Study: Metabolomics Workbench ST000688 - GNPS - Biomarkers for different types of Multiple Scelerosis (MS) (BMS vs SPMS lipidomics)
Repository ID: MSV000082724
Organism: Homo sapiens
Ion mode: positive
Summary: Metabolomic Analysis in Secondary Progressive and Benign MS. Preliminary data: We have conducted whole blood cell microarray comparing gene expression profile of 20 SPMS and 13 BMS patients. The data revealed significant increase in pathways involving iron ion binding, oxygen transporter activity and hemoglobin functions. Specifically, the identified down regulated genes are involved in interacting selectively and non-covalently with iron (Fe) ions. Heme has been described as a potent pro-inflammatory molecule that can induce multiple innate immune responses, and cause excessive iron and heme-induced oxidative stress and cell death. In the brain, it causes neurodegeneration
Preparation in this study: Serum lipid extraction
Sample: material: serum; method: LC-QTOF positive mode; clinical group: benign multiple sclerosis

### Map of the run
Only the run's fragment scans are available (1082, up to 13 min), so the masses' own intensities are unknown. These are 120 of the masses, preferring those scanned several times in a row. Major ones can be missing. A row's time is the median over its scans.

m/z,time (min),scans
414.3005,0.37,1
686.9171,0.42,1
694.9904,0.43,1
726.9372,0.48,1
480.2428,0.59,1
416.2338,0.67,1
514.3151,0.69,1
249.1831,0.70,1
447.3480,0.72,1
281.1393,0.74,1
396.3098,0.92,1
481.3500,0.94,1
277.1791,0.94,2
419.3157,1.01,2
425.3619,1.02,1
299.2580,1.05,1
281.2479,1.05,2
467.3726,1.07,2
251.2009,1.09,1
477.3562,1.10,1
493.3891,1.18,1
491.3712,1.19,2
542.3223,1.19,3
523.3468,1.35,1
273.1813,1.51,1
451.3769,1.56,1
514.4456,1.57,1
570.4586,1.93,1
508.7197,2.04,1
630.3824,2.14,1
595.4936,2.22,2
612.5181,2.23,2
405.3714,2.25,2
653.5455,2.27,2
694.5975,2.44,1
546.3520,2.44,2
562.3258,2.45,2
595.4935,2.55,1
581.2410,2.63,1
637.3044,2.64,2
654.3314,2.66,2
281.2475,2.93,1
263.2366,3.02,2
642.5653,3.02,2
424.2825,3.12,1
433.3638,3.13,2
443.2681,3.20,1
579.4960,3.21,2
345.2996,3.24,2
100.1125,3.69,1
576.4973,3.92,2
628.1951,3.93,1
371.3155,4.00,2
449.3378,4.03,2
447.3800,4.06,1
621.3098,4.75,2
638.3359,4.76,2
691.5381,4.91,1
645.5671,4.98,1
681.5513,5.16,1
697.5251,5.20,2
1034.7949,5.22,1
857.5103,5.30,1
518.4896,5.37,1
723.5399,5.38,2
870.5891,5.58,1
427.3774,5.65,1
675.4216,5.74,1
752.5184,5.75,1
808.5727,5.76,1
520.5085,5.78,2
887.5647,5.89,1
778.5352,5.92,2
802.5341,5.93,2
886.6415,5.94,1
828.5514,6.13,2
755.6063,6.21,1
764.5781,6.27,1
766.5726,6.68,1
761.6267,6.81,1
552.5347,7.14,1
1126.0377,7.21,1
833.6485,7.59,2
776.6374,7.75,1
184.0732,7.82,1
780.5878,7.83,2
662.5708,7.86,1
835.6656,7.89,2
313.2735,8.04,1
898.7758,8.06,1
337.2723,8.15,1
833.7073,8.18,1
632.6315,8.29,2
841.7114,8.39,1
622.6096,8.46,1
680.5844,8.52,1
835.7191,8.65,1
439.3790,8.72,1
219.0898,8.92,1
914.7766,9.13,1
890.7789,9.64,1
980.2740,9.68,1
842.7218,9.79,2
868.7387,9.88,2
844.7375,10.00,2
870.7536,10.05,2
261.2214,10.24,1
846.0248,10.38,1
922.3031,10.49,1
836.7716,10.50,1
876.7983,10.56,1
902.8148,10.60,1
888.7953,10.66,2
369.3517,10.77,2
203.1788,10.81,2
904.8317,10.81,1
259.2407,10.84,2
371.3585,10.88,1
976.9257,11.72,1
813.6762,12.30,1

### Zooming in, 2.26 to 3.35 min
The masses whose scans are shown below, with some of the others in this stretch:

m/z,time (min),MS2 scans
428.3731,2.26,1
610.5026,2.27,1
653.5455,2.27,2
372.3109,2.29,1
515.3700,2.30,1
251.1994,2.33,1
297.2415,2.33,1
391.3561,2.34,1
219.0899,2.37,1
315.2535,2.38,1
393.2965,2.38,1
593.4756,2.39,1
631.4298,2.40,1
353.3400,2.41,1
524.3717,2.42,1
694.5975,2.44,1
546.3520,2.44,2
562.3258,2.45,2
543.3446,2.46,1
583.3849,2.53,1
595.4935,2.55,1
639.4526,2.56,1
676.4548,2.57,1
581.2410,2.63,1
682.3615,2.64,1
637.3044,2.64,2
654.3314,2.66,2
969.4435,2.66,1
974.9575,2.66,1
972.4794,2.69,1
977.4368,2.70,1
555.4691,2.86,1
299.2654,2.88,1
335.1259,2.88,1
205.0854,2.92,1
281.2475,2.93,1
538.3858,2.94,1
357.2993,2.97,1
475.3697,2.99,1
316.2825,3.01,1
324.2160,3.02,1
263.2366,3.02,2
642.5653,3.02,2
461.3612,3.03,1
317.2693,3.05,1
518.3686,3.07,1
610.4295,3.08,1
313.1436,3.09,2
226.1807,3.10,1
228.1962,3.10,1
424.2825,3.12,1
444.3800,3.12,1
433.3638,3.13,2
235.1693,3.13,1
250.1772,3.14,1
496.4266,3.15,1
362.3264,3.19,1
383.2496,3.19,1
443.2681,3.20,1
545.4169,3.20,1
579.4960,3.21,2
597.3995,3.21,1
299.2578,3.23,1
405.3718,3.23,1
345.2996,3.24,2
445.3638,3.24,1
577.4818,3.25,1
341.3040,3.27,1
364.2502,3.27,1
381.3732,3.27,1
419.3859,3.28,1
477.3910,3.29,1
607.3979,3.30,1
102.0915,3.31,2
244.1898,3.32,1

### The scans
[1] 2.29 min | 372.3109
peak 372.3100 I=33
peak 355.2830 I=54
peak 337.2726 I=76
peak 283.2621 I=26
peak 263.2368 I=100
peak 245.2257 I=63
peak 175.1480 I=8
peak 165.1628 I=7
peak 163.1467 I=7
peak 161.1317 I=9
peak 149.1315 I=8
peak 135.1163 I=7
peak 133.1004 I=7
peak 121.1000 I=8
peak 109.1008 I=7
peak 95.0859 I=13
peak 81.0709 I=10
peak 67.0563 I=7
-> Composition C21H42NO4+; not identified further. (p = 1.00). Class: Fatty Acyls.
Fragment ions: 81.0709: C6H9+; 95.0859: C7H11+; 109.1008: C8H13+; 121.1000: C9H13+; 133.1004: C10H13+; 135.1163: C10H15+; 149.1315: C11H17+; 161.1317: C12H17+; 165.1628: C12H21+; 175.1480: C13H19+; 245.2257: C18H29+; 263.2368: C18H31O+; 283.2621: C18H35O2+ (C3H7NO2 lost); 337.2726: C21H37O3+ (H2O + NH3 lost); 355.2830: C21H39O4+ (NH3 lost); 372.3100: precursor

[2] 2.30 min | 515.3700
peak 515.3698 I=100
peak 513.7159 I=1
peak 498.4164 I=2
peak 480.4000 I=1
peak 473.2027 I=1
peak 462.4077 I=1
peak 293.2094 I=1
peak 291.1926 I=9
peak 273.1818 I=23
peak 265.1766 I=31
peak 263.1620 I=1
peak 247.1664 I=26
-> Formula candidates: C27H51N2O7+, score 0.38; C30H52NaO5+, score 0.12. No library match.

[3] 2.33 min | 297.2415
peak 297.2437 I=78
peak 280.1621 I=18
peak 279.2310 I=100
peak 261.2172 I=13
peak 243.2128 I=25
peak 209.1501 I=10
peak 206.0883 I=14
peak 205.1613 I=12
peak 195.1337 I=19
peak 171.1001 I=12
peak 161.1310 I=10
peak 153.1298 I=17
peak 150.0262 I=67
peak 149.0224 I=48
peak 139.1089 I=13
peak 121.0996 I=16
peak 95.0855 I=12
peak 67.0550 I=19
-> Composition C18H33O3+; not identified further.

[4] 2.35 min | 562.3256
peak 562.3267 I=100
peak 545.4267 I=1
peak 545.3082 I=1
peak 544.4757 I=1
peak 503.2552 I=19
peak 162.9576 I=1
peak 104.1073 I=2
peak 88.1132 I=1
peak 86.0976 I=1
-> C26H54KNO7P+; most likely C26H54NO7P as [M+K]+. No structure assigned. (p = 0.90).
Fragment ions: 88.1132: C5H14N+; 104.1073: C5H14NO+; 503.2552: C23H45KO7P+ (C3H9N lost); 562.3267: precursor

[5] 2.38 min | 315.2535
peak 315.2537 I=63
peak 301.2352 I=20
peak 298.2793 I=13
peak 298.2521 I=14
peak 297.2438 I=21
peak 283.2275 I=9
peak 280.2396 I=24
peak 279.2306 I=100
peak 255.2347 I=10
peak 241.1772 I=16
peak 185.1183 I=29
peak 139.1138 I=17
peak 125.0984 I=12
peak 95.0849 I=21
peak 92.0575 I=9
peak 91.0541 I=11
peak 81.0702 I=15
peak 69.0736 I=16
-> C18H35O4+; most likely C18H34O4 as [M+H]+. No structure assigned. (p = 0.82).
Fragment ions: 81.0702: C6H9+; 91.0541: C7H7+; 95.0849: C7H11+; 185.1183: C10H17O3+ (C8H18O lost); 279.2306: C18H31O2+ (2 H2O lost); 283.2275: C17H31O3+ (CH4O lost); 297.2438: C18H33O3+ (H2O lost); 301.2352: C17H33O4+ (CH2 lost); 315.2537: precursor

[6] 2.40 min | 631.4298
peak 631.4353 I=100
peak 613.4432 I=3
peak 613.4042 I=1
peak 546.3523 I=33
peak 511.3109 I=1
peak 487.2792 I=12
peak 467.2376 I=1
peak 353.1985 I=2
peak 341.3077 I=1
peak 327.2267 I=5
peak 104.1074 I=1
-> Ion formula probably C36H64KO6+. Another ion of the same compound would help confirm this.

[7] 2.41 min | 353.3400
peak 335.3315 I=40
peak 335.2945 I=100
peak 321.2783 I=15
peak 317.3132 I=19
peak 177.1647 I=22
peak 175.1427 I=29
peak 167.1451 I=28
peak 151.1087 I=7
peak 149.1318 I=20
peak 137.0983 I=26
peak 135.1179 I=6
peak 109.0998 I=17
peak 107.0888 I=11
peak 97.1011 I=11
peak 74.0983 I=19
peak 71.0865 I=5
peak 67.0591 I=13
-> Low-mass fragments fit 149.1318 C11H17+, 135.1179 C10H15+, 97.1011 C7H13+. No formula scored well. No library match.

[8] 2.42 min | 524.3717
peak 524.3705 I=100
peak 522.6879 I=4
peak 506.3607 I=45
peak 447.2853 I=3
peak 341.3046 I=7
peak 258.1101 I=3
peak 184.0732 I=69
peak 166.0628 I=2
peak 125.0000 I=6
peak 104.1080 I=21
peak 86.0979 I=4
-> Elutes with scan 4, and the two masses fit one molecule, C26H54NO7P, as [M+K]+ there and [M+H]+ here. Lipid: LPC 18:0 (C26H54NO7P, [M+H]+).
Fragment ions: 104.1080: C5H14NO+; 125.0000: C2H6O4P+; 184.0732: C5H15NO4P+; 258.1101: C8H21NO6P+; 341.3046: C21H41O3+ (C5H14NO4P lost); 447.2853: C23H44O6P+; 506.3607: C26H53NO6P+ (H2O lost); 524.3705: precursor

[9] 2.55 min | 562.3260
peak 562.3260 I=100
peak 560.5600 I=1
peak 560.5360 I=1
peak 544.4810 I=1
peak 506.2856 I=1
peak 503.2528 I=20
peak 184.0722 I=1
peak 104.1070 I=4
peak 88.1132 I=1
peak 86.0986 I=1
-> Comes out with scan 8, and the two masses fit one molecule, C26H54NO7P, as [M+H]+ there and [M+K]+ here. That would make the ion C26H54KNO7P+.
Fragment ions: 104.1070: C5H14NO+; 503.2528: C23H45KO7P+ (C3H9N lost); 562.3260: precursor

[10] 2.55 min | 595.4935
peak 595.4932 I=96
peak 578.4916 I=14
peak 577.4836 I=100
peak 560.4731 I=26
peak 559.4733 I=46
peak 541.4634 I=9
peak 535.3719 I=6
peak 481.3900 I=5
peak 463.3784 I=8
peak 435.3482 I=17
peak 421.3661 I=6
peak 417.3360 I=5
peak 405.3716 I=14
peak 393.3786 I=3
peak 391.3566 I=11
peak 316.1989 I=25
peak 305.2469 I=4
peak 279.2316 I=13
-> C36H67O6+; most likely C36H66O6 as [M+H]+. No structure assigned. (p = 0.86).
Fragment ions: 279.2316: C18H31O2+; 391.3566: C26H47O2+; 405.3716: C27H49O2+ (C9H18O4 lost); 421.3661: C27H49O3+ (C9H18O3 lost); 435.3482: C27H47O4+ (C9H20O2 lost); 463.3784: C29H51O4+ (C7H16O2 lost); 481.3900: C29H53O5+ (C7H14O lost); 541.4634: C36H61O3+ (3 H2O lost); 559.4733: C36H63O4+ (2 H2O lost); 577.4836: C36H65O5+ (H2O lost); 578.4916: C36H66O5+•; 595.4932: precursor

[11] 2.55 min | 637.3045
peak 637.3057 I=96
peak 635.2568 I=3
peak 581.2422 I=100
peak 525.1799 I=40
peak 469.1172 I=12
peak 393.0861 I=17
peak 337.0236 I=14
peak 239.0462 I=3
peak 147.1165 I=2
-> Ion formula probably C33H51O8P2+. Another ion of the same compound would help confirm this. (p = 0.76).
Fragment ions: 393.0861: C15H23O8P2+; 469.1172: C21H27O8P2+ (C12H24 lost); 525.1799: C25H35O8P2+ (C8H16 lost); 581.2422: C29H43O8P2+ (C4H8 lost); 637.3057: precursor

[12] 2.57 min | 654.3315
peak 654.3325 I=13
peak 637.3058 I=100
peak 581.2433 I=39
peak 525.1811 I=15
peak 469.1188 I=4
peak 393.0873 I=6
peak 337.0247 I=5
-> [M+NH4]+ of C33H50O8P2; best candidate, uncertain: CC(C)(C)c1ccc(OP2(=O)OCC3(CO2)COP(=O)(Oc2ccc(C(C)(C)C)cc2C(C)(C)C)OC3)c(C(C)(C)C)c1. (p = 0.63).
Fragment ions: 393.0873: C15H23O8P2+; 469.1188: C21H27O8P2+ (C12H27N lost); 525.1811: C25H35O8P2+ (C8H19N lost); 581.2433: C29H43O8P2+ (C4H11N lost); 637.3058: C33H51O8P2+ (NH3 lost); 654.3325: precursor
Structure candidates for C33H50O8P2 [M+NH4]+, most likely first: CC(C)(C)c1ccc(OP2(=O)OCC3(CO2)COP(=O)(Oc2ccc(C(C)(C)C)cc2C(C)(C)C)OC3)c(C(C)(C)C)c1 (63%); something else (37%)

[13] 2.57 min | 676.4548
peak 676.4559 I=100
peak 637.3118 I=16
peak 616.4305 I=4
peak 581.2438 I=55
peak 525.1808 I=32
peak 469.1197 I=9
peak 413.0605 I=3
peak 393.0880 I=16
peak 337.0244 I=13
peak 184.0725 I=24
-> Ion formula probably C35H67NO9P+.

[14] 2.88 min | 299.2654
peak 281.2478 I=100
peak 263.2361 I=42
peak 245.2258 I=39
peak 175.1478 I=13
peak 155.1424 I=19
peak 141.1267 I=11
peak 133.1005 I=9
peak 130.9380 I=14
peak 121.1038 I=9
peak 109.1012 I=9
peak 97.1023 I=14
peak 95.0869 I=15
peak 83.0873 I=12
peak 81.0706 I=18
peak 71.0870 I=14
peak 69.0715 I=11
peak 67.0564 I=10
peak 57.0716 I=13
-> Low-mass fragments fit 81.0706 C6H9+. No formula scored well. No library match.

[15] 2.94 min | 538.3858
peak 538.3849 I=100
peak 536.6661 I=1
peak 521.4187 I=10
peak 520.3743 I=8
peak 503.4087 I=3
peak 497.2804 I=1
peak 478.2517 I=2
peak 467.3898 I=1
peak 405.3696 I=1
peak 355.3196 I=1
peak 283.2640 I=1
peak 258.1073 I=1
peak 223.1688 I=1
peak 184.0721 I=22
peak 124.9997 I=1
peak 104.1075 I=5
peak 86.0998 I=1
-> lysophosphatidylcholine; LPC 19:0; C27H56NO7P; [M+H]+.
Fragment ions: 104.1075: C5H14NO+; 184.0721: C5H15NO4P+; 223.1688: C14H23O2+; 283.2640: C18H35O2+; 355.3196: C22H43O3+ (C5H14NO4P lost); 520.3743: C27H55NO6P+ (H2O lost); 538.3849: precursor

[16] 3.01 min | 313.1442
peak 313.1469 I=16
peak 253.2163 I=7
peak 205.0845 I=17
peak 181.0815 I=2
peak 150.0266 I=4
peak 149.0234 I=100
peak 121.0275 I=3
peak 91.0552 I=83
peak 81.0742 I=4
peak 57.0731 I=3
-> Tentatively Benzyl butyl phthalate, CCCCOC(=O)c1ccccc1C(=O)OCc1ccccc1 or a related isomer (C19H20O4, [M+H]+). (p = 0.57). Class: Benzene and substituted derivatives.
Fragment ions: 91.0552: C7H7+; 149.0234: C8H5O3+ (C11H16O lost); 205.0845: C12H13O3+ (C7H8O lost)

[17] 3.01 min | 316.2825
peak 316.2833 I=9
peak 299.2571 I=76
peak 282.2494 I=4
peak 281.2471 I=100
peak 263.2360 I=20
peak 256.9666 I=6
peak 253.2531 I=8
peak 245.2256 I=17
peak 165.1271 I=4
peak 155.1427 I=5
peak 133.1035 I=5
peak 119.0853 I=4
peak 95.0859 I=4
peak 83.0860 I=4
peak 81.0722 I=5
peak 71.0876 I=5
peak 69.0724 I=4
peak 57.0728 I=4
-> C18H38NO3+; most likely C18H34O3 as [M+NH4]+. No structure assigned. (p = 0.98). Class: Fatty Acyls.
Fragment ions: 83.0860: C6H11+; 155.1427: C10H19O+ (C8H19NO2 lost); 165.1271: C11H17O+; 245.2256: C18H29+; 253.2531: C17H33O+ (CH5NO2 lost); 263.2360: C18H31O+ (2 H2O + NH3 lost); 281.2471: C18H33O2+ (H2O + NH3 lost); 299.2571: C18H35O3+ (NH3 lost); 316.2833: precursor
Structure candidates for C18H34O3 [M+NH4]+, most likely first: 10-Oxooctadecanoic acid, CCCCCCCCC(=O)CCCCCCCCC(=O)O (19%); FA 18:1+1O, CCCCCCCCC1OC1CCCCCCCC(=O)O (13%); 9-Oxooctadecanoic acid, CCCCCCCCCC(=O)CCCCCCCC(=O)O (10%); 8-oxo-octadecanoic acid, CCCCCCCCCCC(=O)CCCCCCC(=O)O (3%); 12-Oxooctadecanoic acid, CCCCCCC(=O)CCCCCCCCCCC(=O)O (3%); something else (52%)

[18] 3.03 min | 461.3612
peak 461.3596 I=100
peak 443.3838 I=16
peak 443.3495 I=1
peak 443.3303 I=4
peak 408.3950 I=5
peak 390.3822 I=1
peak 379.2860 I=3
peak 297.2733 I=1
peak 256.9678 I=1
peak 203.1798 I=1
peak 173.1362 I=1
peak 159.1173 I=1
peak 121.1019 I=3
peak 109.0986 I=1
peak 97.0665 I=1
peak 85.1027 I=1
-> Ion formula probably C29H49O4+. Another ion of the same compound would help confirm this.

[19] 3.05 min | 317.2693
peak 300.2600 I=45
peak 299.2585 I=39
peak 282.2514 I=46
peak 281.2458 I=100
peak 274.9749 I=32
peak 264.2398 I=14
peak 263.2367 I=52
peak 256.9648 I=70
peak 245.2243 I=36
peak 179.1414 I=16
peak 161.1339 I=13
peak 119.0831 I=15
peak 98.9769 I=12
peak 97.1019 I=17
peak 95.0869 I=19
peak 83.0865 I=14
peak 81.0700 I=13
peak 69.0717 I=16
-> C18H37O4+; most likely C18H36O4 as [M+H]+. No structure assigned.

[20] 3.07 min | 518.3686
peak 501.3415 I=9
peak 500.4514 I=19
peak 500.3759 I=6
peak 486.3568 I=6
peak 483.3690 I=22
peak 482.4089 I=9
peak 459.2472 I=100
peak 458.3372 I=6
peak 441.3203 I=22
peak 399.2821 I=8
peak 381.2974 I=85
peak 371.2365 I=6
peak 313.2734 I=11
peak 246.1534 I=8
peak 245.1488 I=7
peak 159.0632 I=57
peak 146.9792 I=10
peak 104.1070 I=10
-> Ion formula probably C27H52NO8+. This spectrum alone may not be enough to confirm it.

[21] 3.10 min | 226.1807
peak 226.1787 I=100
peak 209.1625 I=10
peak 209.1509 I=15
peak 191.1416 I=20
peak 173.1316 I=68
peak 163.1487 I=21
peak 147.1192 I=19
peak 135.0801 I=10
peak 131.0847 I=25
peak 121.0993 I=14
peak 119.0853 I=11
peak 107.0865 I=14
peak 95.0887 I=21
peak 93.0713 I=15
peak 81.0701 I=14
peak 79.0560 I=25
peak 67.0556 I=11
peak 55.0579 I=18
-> Composition C13H24NO2+; not identified further. A better scan would help confirm this. (p = 0.98).
Fragment ions: 81.0701: C6H9+ (C7H15NO2 lost); 107.0865: C8H11+ (C5H13NO2 lost); 119.0853: C9H11+; 131.0847: C10H11+; 163.1487: C12H19+ (CH5NO2 lost); 173.1316: C13H17+ (2 H2O + NH3 lost); 191.1416: C13H19O+ (H2O + NH3 lost); 226.1787: precursor

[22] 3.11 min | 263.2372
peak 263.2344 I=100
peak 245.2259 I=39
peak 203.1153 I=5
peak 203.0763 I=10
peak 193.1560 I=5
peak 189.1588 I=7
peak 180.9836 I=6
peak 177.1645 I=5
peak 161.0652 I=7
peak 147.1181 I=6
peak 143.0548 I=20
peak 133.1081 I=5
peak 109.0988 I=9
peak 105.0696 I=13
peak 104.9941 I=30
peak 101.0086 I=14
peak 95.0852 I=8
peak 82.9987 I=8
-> Comes out with scan 17, and the two masses fit one molecule, C18H34O3, as [M+NH4]+ there and [M+H-2H2O]+ here. Going by this scan only: Neutral losses: H2O to 245.2259. Low-mass fragments fit 105.0696 C8H9+, 95.0852 C7H11+. No formula scored well. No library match.

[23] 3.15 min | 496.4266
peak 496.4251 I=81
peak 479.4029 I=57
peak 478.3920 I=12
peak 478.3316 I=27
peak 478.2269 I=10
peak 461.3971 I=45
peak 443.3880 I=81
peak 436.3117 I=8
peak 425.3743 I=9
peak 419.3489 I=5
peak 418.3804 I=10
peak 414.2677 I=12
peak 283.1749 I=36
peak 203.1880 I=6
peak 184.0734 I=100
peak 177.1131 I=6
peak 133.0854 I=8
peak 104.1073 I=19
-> Neutral losses: C6H6 to 418.3804. Low-mass fragments fit 104.1073 C5H14NO+. Often a marker: 104.1073 (choline); isomers are possible. No formula scored well. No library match.

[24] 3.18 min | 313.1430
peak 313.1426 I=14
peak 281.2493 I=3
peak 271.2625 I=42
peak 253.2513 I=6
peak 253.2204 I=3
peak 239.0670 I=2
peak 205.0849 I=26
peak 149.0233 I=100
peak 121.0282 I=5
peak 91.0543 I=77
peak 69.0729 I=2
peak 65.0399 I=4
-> Tentatively Benzyl butyl phthalate, CCCCOC(=O)c1ccccc1C(=O)OCc1ccccc1 or a related isomer (C19H20O4, [M+H]+). (p = 0.56).
Fragment ions: 91.0543: C7H7+; 121.0282: C7H5O2+ (C12H16O2 lost); 149.0233: C8H5O3+ (C11H16O lost); 205.0849: C12H13O3+ (C7H8O lost); 313.1426: precursor

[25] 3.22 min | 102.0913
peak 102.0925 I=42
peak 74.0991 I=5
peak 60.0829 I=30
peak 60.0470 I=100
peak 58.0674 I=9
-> Ion formula probably C5H12NO+.

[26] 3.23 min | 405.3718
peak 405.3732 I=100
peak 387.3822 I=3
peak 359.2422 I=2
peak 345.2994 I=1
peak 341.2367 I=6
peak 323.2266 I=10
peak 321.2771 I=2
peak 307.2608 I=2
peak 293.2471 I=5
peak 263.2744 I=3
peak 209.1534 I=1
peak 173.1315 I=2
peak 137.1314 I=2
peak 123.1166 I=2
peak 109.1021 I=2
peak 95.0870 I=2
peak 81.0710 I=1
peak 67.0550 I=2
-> Low-mass fragments fit 123.1166 C9H15+, 109.1021 C8H13+, 67.0550 C5H7+. No formula scored well. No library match.

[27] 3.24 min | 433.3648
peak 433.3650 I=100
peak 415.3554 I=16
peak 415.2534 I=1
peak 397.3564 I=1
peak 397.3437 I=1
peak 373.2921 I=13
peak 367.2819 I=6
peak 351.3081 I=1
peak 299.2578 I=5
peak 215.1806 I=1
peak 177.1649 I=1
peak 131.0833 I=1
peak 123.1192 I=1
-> Neutral losses: H2O to 415.3554. Formula candidates: C23H49N2O5+, score 0.25. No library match.

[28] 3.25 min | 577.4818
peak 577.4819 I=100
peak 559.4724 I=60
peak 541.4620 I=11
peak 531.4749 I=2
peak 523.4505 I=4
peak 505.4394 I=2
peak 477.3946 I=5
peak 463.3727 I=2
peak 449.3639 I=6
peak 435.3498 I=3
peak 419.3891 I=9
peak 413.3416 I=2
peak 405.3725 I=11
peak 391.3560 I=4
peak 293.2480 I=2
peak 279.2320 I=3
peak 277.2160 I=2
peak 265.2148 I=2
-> Ion formula probably C36H65O5+. (p = 0.56).
Fragment ions: 279.2320: C18H31O2+; 391.3560: C26H47O2+ (C10H18O3 lost); 405.3725: C27H49O2+ (C9H16O3 lost); 419.3891: C28H51O2+ (C8H14O3 lost); 449.3639: C28H49O4+ (C8H16O lost); 477.3946: C30H53O4+ (C6H12O lost); 523.4505: C36H59O2+ (3 H2O lost); 541.4620: C36H61O3+ (2 H2O lost); 559.4724: C36H63O4+ (H2O lost); 577.4819: precursor

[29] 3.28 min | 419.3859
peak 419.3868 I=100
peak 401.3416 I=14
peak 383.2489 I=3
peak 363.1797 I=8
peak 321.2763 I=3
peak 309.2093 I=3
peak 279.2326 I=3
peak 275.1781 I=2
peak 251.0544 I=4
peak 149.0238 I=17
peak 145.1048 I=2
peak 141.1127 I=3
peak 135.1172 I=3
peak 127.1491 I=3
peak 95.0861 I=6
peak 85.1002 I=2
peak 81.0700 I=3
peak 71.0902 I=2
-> Low-mass fragments fit 135.1172 C10H15+, 127.1491 C9H19+, 95.0861 C7H11+, 85.1002 C6H13+, 81.0700 C6H9+. No formula scored well. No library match.

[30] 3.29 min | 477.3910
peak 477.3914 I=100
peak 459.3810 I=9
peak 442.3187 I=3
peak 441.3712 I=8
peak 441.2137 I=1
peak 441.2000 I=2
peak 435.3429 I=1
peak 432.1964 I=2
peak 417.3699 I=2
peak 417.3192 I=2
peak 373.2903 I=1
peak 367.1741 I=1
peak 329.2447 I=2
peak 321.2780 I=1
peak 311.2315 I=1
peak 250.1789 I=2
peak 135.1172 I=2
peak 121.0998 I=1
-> Neutral losses: H2O to 459.3810, 2 H2O to 441.3712, C3H6 to 435.3429, C2H4O2 to 417.3699. Low-mass fragments fit 135.1172 C10H15+. No formula scored well. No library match.

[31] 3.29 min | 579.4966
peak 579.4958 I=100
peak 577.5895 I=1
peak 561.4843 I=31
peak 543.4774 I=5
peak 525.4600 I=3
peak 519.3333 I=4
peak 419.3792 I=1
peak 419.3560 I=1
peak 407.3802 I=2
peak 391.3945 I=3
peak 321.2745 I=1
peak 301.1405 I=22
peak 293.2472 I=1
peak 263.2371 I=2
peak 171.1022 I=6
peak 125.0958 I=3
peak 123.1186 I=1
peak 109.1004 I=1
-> Ion formula probably C36H67O5+. A better scan would help confirm this. (p = 0.68).
Fragment ions: 125.0958: C8H13O+; 171.1022: C9H15O3+; 263.2371: C18H31O+; 391.3945: C27H51O+ (C9H16O4 lost); 543.4774: C36H63O3+ (2 H2O lost); 561.4843: C36H65O4+ (H2O lost); 579.4958: precursor

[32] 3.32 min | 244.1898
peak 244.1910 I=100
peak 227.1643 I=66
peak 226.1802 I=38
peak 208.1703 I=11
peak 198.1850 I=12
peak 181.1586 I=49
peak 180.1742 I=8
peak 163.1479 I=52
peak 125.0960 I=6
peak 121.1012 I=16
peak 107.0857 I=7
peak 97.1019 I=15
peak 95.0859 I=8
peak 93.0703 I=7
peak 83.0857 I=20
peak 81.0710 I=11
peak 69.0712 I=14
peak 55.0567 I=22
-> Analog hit: Brassylic acid | O=C(O)CCCCCCCCCCCC(=O)O | [M+H]+ | delta -0.9840 | +HN -O. Ion C13H26NO3+, neutral C13H25NO3. The link is tentative.
Fragment ions: 81.0710: C6H9+ (C7H17NO3 lost); 83.0857: C6H11+ (C7H15NO3 lost); 93.0703: C7H9+; 95.0859: C7H11+ (C6H15NO3 lost); 97.1019: C7H13+ (C6H13NO3 lost); 107.0857: C8H11+; 121.1012: C9H13+; 125.0960: C8H13O+ (C5H13NO2 lost); 163.1479: C12H19+; 180.1742: C12H22N+ (CH2O2 + H2O lost); 181.1586: C12H21O+ (CH5NO2 lost); 198.1850: C12H24NO+ (CH2O2 lost); 208.1703: C13H22NO+ (2 H2O lost); 226.1802: C13H24NO2+ (H2O lost); 227.1643: C13H23O3+ (NH3 lost); 244.1910: precursor

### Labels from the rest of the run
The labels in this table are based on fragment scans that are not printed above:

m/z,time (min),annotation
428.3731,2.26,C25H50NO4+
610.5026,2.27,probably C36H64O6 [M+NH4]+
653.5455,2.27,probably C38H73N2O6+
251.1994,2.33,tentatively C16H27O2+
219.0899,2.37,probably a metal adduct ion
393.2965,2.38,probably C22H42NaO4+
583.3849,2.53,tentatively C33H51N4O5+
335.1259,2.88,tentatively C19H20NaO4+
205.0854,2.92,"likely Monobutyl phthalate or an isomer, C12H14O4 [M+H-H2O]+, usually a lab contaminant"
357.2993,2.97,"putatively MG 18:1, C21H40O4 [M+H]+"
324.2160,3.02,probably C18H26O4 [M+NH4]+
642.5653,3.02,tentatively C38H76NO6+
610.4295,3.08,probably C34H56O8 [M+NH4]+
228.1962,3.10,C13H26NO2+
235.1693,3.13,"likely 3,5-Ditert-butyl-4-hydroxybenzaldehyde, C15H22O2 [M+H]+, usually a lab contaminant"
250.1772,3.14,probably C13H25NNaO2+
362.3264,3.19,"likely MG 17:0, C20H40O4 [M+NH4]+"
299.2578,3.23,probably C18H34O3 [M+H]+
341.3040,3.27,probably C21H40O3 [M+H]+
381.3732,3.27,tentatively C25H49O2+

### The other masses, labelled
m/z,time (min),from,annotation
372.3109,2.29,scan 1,C21H42NO4+
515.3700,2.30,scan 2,no label
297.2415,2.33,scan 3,probably C18H33O3+
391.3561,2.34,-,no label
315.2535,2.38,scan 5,probably C18H34O4 [M+H]+
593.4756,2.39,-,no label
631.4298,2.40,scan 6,tentatively C36H64KO6+
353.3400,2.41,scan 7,no label
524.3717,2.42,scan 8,"LPC 18:0, C26H54NO7P [M+H]+"
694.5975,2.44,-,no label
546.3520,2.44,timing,probably [M+Na]+ of the molecule that gives 524.3717 (LPC 18:0)
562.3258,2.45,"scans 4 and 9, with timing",probably [M+K]+ of the molecule that gives 524.3717 (LPC 18:0)
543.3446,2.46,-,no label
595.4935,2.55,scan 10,probably C36H66O6 [M+H]+
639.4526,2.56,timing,probably [M+2Na-H]+ of the molecule that gives 595.4935 (C36H66O6)
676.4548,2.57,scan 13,tentatively C35H67NO9P+
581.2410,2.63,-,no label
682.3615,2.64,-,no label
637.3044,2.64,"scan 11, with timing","probably [M+H]+ of the molecule that gives 654.3314 (C33H50O8P2), usually a lab contaminant"
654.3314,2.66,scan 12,"tentatively CC(C)(C)c1ccc(OP2(=O)OCC3(CO2)COP(=O)(Oc2ccc(C(C)(C)C)cc2C(C)(C)C)OC3)c(C(C)(C)C)c1, C33H50O8P2 [M+NH4]+, usually a lab contaminant"
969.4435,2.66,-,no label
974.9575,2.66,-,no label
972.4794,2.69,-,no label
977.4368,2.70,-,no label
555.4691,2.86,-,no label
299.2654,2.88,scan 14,no label
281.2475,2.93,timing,probably [M+H-H2O]+ of the molecule that gives 316.2825 (C18H34O3)
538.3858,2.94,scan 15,"LPC 19:0, C27H56NO7P [M+H]+"
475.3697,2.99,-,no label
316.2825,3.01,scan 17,probably C18H34O3 [M+NH4]+
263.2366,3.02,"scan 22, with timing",probably [M+H-2H2O]+ of the molecule that gives 316.2825 (C18H34O3)
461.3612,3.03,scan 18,tentatively C29H49O4+
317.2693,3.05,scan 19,probably C18H36O4 [M+H]+
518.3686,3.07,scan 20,tentatively C27H52NO8+
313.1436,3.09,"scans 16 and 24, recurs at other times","tentatively Benzyl butyl phthalate or an isomer, C19H20O4 [M+H]+, usually a lab contaminant (perhaps background, or a peak's tail)"
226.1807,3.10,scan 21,probably C13H24NO2+
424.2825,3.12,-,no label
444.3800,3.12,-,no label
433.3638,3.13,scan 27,no label
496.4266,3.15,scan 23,no label
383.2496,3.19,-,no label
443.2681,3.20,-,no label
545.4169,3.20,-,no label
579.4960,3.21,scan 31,tentatively C36H67O5+
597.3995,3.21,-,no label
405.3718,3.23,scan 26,no label
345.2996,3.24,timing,probably [M+H]+ of the molecule that gives 362.3264 (likely MG 17:0)
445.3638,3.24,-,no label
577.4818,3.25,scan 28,tentatively C36H65O5+
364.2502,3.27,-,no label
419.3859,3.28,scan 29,no label
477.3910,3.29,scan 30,no label
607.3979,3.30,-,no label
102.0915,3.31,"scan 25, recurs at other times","tentatively C5H12NO+ (perhaps background, or a peak's tail)"
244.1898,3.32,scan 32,probably C13H25NO3 [M+H]+

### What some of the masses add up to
- At 2.42 min, 3 masses probably come from one molecule, LPC 18:0 (C26H54NO7P): 524.3717 [M+H]+, 546.3520 [M+Na]+ and 562.3258 [M+K]+.
- At 2.55 min, 2 masses probably come from one molecule, C36H66O6: 595.4935 [M+H]+ and 639.4526 [M+2Na-H]+.
- At 2.66 min, 2 masses probably come from one molecule, tentatively CC(C)(C)c1ccc(OP2(=O)OCC3(CO2)COP(=O)(Oc2ccc(C(C)(C)C)cc2C(C)(C)C)OC3)c(C(C)(C)C)c1 (C33H50O8P2), usually a lab contaminant: 654.3314 [M+NH4]+ and 637.3044 [M+H]+.
- At 3.01 min, 3 masses probably come from one molecule, C18H34O3: 316.2825 [M+NH4]+, 281.2475 [M+H-H2O]+ and 263.2366 [M+H-2H2O]+.
- At 3.19 min, 2 masses probably come from one molecule, likely MG 17:0 (C20H40O4): 362.3264 [M+NH4]+ and 345.2996 [M+H]+.